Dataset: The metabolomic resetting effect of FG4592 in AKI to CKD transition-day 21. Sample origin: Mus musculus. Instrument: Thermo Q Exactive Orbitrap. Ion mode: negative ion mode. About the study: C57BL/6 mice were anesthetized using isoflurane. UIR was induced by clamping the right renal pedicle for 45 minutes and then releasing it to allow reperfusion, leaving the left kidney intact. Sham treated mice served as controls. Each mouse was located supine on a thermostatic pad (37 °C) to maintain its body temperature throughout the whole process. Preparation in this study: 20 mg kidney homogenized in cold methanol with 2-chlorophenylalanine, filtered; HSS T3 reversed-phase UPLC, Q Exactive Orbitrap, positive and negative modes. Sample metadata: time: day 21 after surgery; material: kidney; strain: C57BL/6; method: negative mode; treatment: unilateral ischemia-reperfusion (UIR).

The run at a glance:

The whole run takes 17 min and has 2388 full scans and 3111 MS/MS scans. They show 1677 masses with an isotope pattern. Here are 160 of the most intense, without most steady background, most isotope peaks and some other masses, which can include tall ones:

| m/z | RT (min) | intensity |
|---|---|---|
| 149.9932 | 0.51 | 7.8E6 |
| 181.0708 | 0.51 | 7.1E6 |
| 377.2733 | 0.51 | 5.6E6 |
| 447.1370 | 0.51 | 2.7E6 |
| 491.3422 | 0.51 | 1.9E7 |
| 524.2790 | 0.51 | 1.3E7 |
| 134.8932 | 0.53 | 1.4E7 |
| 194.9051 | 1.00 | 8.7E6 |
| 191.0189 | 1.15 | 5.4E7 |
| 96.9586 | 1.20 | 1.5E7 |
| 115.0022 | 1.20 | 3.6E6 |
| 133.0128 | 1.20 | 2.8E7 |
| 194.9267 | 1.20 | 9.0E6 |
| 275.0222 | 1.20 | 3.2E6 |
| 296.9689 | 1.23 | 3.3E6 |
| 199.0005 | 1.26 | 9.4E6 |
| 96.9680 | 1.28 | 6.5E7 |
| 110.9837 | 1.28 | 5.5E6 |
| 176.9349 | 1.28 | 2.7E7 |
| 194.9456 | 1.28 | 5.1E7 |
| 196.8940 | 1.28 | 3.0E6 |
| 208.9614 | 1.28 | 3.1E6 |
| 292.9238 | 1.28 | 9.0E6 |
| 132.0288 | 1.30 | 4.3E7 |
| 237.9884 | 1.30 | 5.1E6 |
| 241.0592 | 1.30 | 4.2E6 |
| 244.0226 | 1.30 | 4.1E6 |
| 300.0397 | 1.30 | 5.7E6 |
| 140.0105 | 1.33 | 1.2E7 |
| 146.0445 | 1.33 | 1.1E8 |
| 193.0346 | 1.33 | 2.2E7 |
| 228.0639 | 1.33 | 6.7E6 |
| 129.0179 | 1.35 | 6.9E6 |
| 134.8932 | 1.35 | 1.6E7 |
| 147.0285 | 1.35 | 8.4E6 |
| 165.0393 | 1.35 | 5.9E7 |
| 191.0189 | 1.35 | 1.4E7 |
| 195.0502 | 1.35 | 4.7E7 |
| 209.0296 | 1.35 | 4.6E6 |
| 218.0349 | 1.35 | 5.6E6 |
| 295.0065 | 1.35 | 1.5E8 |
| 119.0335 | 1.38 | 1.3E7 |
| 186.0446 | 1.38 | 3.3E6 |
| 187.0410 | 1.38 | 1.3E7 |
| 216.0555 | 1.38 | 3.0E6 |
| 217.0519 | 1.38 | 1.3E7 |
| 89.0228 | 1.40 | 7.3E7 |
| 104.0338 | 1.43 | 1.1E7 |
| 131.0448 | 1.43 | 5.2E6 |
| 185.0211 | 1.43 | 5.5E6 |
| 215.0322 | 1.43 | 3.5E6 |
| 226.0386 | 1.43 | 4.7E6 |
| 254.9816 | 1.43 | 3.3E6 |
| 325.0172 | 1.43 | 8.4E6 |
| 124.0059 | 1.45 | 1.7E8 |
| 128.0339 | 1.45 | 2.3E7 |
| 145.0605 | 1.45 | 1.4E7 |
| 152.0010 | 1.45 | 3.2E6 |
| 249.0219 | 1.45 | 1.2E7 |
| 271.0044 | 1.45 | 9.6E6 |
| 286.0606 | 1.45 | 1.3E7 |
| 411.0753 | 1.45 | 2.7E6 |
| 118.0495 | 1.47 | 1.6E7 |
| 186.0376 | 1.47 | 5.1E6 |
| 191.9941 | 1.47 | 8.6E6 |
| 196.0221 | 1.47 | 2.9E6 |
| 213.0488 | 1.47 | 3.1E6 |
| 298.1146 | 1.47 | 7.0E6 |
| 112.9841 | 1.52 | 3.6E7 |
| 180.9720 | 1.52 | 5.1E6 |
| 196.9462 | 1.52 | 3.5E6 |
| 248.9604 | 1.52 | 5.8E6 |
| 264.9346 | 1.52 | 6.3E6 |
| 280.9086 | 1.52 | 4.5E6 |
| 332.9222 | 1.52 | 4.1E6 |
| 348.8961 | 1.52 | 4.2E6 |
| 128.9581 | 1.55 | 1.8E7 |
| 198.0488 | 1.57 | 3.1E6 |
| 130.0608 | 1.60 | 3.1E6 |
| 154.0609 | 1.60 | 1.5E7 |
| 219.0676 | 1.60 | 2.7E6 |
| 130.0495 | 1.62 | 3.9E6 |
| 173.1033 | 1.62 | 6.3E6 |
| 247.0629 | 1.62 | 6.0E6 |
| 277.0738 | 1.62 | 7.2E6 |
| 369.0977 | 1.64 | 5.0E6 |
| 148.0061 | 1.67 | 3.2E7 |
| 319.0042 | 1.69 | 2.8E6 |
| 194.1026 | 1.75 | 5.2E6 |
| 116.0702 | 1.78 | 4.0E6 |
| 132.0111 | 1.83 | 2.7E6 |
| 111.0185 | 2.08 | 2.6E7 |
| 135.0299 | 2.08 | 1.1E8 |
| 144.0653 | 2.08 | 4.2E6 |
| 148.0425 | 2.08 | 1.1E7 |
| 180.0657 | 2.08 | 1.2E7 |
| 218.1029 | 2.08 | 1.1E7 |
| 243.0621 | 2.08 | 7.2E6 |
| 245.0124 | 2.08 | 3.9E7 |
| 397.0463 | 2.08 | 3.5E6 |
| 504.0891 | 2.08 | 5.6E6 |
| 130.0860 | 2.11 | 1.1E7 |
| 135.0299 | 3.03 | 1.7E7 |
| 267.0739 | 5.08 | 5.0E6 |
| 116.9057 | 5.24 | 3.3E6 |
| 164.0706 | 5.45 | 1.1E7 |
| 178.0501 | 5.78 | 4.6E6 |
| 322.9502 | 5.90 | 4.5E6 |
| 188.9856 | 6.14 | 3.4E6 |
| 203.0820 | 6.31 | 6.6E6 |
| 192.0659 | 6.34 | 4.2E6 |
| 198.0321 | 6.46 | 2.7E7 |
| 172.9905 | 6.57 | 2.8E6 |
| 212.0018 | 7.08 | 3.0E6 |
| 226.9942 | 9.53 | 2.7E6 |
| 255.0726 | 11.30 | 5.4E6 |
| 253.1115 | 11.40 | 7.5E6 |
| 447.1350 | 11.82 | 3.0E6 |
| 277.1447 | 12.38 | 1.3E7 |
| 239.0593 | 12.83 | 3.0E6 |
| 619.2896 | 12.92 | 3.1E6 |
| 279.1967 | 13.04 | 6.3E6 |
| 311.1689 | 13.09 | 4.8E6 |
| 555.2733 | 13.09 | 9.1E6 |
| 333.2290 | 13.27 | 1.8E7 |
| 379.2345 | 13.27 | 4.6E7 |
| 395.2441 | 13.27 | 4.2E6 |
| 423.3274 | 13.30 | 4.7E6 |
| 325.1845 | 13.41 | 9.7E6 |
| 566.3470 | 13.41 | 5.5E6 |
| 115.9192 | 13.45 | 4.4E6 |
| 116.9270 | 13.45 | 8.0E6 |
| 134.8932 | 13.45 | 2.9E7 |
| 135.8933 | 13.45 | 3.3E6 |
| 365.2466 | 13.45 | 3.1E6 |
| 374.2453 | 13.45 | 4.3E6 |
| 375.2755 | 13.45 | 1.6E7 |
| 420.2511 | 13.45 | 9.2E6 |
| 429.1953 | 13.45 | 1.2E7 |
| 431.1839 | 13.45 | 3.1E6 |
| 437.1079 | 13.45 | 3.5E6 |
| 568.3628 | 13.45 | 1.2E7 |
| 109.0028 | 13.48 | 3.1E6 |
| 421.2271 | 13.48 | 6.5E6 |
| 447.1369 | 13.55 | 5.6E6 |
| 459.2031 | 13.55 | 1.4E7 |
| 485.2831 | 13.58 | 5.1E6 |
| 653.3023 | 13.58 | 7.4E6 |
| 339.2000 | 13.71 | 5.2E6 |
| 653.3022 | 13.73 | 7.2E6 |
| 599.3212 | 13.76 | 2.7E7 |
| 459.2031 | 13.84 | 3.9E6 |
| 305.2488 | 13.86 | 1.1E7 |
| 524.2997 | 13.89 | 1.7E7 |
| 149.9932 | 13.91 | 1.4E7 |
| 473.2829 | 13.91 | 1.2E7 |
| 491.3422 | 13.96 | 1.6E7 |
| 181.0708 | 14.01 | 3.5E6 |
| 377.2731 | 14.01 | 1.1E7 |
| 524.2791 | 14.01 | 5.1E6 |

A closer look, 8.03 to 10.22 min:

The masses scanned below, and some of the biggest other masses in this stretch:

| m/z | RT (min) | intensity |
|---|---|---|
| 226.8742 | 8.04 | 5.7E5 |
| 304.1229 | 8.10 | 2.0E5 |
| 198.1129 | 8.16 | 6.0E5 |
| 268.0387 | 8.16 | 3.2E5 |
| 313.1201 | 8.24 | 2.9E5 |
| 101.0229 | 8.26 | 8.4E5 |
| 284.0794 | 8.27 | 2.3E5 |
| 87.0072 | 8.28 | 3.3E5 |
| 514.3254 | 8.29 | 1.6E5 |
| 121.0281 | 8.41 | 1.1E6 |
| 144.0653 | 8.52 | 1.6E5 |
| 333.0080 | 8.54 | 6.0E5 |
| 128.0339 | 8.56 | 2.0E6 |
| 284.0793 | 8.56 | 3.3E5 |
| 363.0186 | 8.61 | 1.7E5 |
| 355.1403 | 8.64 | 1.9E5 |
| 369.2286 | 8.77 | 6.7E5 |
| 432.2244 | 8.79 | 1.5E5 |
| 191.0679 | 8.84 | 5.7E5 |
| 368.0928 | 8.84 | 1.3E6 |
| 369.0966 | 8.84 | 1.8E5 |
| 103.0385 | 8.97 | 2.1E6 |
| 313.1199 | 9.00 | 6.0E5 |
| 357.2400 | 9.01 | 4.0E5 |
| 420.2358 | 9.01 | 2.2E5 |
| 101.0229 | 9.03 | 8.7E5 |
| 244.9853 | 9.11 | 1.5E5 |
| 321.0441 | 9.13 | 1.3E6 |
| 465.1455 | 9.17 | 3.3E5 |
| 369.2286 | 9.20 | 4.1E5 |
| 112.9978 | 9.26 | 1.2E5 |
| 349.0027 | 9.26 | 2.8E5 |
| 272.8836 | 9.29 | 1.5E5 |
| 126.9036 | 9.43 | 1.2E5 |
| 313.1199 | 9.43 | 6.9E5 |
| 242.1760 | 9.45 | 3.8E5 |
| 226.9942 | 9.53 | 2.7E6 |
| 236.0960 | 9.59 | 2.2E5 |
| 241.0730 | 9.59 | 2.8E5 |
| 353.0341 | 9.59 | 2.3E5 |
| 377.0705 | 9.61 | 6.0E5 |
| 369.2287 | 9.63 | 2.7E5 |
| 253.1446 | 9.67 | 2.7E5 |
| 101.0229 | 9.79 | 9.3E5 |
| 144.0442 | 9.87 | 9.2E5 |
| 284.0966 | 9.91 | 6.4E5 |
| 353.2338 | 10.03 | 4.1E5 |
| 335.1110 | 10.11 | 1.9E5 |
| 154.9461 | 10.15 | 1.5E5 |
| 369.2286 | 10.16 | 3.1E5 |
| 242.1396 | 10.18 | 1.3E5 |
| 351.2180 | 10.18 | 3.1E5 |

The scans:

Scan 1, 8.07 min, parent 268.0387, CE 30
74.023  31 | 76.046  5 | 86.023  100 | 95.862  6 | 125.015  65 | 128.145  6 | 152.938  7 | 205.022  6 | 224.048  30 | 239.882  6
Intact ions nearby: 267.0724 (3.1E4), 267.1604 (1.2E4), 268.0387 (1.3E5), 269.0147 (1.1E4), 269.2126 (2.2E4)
Precursor loses CO2 to 224.048. Formula candidates: C10H10N3O4S-, score 0.86. The first would be C10H11N3O4S as [M-H]-. Assuming C10H10N3O4S-: assigned product ions: 224.048 C9H10N3O2S-, 205.022 C9H5N2O4-, 86.023 C3H4NO2-, 74.023 C2H4NO2-.

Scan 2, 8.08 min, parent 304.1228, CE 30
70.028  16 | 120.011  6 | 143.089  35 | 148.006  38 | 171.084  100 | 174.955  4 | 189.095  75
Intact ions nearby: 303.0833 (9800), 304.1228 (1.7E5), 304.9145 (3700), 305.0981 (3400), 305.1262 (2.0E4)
Low-mass fragments fit 70.028 C3H4NO-. Formula candidates: C13H22NO5S-, score 0.40.

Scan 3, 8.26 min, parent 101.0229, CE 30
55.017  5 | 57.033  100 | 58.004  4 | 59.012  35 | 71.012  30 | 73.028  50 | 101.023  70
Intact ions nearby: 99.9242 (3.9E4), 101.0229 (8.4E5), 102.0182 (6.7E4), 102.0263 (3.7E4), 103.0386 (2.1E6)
Precursor loses CO to 73.028, CH2O to 71.012, C2H2O to 59.012, CO2 to 57.033. Low-mass fragments fit 73.028 C3H5O2-, 71.012 C3H3O2-, 59.012 C2H3O2-, 57.033 C3H5O-.

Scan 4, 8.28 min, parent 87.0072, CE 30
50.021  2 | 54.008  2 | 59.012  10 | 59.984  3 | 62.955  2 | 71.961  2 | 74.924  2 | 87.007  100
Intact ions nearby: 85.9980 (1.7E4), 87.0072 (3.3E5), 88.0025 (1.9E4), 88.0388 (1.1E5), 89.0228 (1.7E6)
Precursor loses CO to 59.012. Low-mass fragments fit 59.012 C2H3O2-.

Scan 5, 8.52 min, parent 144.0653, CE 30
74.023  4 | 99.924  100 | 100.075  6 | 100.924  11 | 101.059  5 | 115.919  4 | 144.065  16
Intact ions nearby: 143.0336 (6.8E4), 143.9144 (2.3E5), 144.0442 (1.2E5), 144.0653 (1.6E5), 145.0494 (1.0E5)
The ion is C6H10NO3-. Some main peaks are unassigned, so the spectrum may be mixed. The spectrum may be mixed.

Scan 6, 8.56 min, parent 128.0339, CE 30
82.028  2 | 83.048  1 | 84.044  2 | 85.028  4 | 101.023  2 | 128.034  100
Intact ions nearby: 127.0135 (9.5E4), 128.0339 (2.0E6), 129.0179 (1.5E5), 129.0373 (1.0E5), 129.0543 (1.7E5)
Best ion formula, uncertain: C5H6NO3-. This scan alone may not settle the call. Confidence 0.89.
Peak formulas, by exact mass: 82.028 C4H4NO- loss of CH2O2; 84.044 C4H6NO- loss of CO2; 85.028 C4H5O2- loss of HNCO; 101.023 C4H5O3- loss of HCN; 128.034 precursor

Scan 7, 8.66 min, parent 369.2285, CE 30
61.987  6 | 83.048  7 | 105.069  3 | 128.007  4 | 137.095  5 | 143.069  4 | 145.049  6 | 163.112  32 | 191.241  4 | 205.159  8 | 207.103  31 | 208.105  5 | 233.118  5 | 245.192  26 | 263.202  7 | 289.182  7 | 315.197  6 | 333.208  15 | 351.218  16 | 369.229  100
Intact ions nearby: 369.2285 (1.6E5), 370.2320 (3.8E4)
Precursor loses H2O to 351.218, 3 H2O to 315.197.

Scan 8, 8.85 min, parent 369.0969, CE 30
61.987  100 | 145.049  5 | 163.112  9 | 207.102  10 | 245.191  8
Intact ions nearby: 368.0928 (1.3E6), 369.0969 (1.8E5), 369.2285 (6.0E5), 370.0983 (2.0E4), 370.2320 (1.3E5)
Formula candidates: C12H23N2O7P2-, score 0.28. The spectrum may be mixed.

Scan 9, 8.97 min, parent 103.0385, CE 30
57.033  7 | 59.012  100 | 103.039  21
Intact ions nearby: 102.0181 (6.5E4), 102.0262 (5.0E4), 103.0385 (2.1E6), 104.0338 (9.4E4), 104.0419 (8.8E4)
Low-mass fragments fit 59.012 C2H3O2-, 57.033 C3H5O-.

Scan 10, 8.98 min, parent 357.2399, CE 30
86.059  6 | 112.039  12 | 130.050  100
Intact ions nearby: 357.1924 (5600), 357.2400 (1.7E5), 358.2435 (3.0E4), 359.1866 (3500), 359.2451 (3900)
Low-mass fragments fit 130.050 C5H8NO3-, 112.039 C5H6NO2-, 86.059 C4H8NO-.

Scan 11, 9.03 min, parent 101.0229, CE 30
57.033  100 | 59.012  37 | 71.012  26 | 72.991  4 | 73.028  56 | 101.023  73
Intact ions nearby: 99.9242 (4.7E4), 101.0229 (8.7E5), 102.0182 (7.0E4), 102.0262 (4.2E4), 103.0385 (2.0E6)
Precursor loses CO to 73.028, CH2O to 71.012, C2H2O to 59.012, CO2 to 57.033. Low-mass fragments fit 73.028 C3H5O2-, 71.012 C3H3O2-, 59.012 C2H3O2-, 57.033 C3H5O-.

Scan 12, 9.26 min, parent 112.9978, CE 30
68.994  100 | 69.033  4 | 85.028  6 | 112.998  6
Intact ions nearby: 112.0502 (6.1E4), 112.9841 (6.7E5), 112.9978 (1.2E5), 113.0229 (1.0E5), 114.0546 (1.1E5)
Likely formula C3H2N2O3 ([M-H]-, ion C3HN2O3-). Some main peaks are unassigned, so the spectrum may be mixed. The spectrum may be mixed.

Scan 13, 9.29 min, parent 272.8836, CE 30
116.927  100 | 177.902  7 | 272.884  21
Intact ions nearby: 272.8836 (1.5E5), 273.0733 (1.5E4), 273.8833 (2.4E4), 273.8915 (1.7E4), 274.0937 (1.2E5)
Likely inorganic or metal-containing ion. Confidence 0.80.

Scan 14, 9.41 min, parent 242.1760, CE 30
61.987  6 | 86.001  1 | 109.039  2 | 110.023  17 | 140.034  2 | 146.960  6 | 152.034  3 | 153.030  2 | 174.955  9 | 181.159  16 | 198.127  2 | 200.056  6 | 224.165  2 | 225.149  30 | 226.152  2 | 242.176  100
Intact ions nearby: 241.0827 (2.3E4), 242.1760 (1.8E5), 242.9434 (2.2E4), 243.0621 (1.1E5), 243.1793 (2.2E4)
Precursor loses NH3 to 225.149.

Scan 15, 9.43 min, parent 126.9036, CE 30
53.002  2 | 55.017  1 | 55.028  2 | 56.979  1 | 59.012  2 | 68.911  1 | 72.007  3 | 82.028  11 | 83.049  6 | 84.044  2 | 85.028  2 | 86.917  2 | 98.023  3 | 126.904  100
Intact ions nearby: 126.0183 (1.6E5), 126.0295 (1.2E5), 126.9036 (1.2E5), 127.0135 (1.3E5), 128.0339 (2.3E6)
Unknown. The spectrum may be mixed.

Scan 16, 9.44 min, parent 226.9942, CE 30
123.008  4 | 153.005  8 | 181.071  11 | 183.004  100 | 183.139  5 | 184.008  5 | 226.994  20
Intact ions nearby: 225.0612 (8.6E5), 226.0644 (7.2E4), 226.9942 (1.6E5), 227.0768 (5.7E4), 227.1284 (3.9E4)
[M-H]- of C7H4N2O7; best candidate, uncertain: 3,5-Dinitrosalicylic acid, O=C(O)c1cc([N+](=O)[O-])cc([N+](=O)[O-])c1O. Confidence 0.52.
Chance of each structure for C7H4N2O7 [M-H]-: 3,5-Dinitrosalicylic acid, O=C(O)c1cc([N+](=O)[O-])cc([N+](=O)[O-])c1O 0.52; 4-hydroxy-2,6-dinitrobenzoic acid, O=C(O)c1c([N+](=O)[O-])cc(O)cc1[N+](=O)[O-] 0.07; 4-hydroxy-3,5-dinitrobenzoic acid, O=C(O)c1cc([N+](=O)[O-])c(O)c([N+](=O)[O-])c1 0.05; 2-hydroxy-4,5-dinitrobenzoic acid, O=C(O)c1cc([N+](=O)[O-])c([N+](=O)[O-])cc1O 0.05; 6-hydroxy-2,3-dinitrobenzoic acid, O=C(O)c1c(O)ccc([N+](=O)[O-])c1[N+](=O)[O-] 0.04; other 0.27

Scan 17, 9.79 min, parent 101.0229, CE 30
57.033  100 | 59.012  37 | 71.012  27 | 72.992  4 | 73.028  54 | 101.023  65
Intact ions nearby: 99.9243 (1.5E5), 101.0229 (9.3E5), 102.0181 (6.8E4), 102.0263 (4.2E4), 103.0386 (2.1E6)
Precursor loses CO to 73.028, CH2O to 71.012, C2H2O to 59.012, CO2 to 57.033. Low-mass fragments fit 73.028 C3H5O2-, 71.012 C3H3O2-, 59.012 C2H3O2-, 57.033 C3H5O-.

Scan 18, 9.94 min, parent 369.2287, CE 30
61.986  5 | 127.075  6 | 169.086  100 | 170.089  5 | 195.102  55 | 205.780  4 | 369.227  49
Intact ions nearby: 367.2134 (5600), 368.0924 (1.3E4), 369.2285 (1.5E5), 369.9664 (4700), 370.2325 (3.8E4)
[M-H]- of C20H34O6; best candidate, uncertain: TXB2, CCCCCC(O)C=CC1OC(O)CC(O)C1CC=CCCCC(=O)O. Confidence 0.65. Likely class: Fatty Acyls. This scan alone may not settle the call.
Peak formulas, by exact mass: 127.075 C7H11O2-; 169.086 C9H13O3-; 195.102 C11H15O3-; 369.227 precursor
Chance of each structure for C20H34O6 [M-H]-: TXB2, CCCCCC(O)C=CC1OC(O)CC(O)C1CC=CCCCC(=O)O 0.65; other 0.35

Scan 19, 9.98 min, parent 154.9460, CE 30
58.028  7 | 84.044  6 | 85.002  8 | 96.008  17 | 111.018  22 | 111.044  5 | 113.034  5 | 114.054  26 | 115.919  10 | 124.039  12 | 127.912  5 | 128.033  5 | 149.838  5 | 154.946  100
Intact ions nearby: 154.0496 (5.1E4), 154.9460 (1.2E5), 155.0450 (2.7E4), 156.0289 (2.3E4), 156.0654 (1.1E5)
No confident match or formula.

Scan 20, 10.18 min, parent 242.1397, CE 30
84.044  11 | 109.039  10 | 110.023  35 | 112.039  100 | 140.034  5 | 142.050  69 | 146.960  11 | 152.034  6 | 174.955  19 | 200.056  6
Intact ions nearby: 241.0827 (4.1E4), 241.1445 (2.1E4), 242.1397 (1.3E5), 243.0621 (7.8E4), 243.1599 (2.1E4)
Formula candidates: C12H20NO4-, score 0.71. The first would be C12H21NO4 as [M-H]-. Assuming C12H20NO4-: assigned ions: 142.050 C6H8NO3-, 140.034 C6H6NO3-, 112.039 C5H6NO2-, 110.023 C5H4NO2-, 84.044 C4H6NO-.

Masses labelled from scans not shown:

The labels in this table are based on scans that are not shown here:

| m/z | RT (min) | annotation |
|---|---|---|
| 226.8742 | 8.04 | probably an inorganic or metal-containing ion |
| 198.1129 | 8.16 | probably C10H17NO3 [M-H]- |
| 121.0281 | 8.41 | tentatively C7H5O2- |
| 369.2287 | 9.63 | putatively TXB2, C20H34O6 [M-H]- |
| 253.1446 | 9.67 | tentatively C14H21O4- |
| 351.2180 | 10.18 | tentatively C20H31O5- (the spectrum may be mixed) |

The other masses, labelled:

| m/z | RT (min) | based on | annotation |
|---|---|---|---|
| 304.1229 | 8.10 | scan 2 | unlabelled |
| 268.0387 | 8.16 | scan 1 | unlabelled |
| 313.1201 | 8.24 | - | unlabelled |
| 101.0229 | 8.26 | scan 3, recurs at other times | unlabelled (perhaps background, or a peak's tail) |
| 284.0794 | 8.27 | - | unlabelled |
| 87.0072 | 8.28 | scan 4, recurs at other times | unlabelled (perhaps background, or a peak's tail) |
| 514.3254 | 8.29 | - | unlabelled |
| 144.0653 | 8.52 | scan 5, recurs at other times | probably C6H10NO3- (the spectrum may be mixed) (perhaps background, or a peak's tail) |
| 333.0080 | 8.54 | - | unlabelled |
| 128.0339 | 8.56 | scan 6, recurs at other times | tentatively C5H6NO3- (perhaps background, or a peak's tail) |
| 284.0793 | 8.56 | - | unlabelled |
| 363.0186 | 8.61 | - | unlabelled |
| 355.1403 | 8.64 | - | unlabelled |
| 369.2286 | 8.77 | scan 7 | unlabelled |
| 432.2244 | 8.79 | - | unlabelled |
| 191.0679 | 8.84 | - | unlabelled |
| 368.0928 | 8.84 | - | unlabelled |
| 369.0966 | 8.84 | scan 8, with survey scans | probably an isotope peak of 368.0928 |
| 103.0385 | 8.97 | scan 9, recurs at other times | unlabelled (perhaps background, or a peak's tail) |
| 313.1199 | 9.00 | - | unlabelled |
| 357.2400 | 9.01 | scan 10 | unlabelled |
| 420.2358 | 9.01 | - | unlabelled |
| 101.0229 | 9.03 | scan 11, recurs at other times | unlabelled (perhaps background, or a peak's tail) |
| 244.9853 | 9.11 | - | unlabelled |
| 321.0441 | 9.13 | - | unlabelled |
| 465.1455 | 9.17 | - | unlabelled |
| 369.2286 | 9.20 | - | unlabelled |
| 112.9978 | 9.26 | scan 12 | probably C3H2N2O3 [M-H]- (the spectrum may be mixed) |
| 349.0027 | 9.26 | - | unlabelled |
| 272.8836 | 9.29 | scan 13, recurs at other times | probably an inorganic or metal-containing ion (perhaps background, or a peak's tail) |
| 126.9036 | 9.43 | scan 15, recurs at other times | unlabelled (perhaps background, or a peak's tail) |
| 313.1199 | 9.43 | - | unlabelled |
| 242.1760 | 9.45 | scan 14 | unlabelled |
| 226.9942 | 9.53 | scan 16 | tentatively 3,5-Dinitrosalicylic acid, C7H4N2O7 [M-H]-, usually a lab contaminant |
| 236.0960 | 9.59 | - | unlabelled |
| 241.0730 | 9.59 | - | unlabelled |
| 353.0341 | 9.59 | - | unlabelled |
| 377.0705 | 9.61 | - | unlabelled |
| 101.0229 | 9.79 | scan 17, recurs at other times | unlabelled (perhaps background, or a peak's tail) |
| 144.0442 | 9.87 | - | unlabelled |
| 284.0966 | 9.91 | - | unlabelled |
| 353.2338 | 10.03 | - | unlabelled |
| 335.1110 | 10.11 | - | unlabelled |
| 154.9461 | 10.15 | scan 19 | unlabelled |
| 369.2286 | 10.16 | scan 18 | tentatively TXB2, C20H34O6 [M-H]- |
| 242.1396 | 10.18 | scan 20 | unlabelled |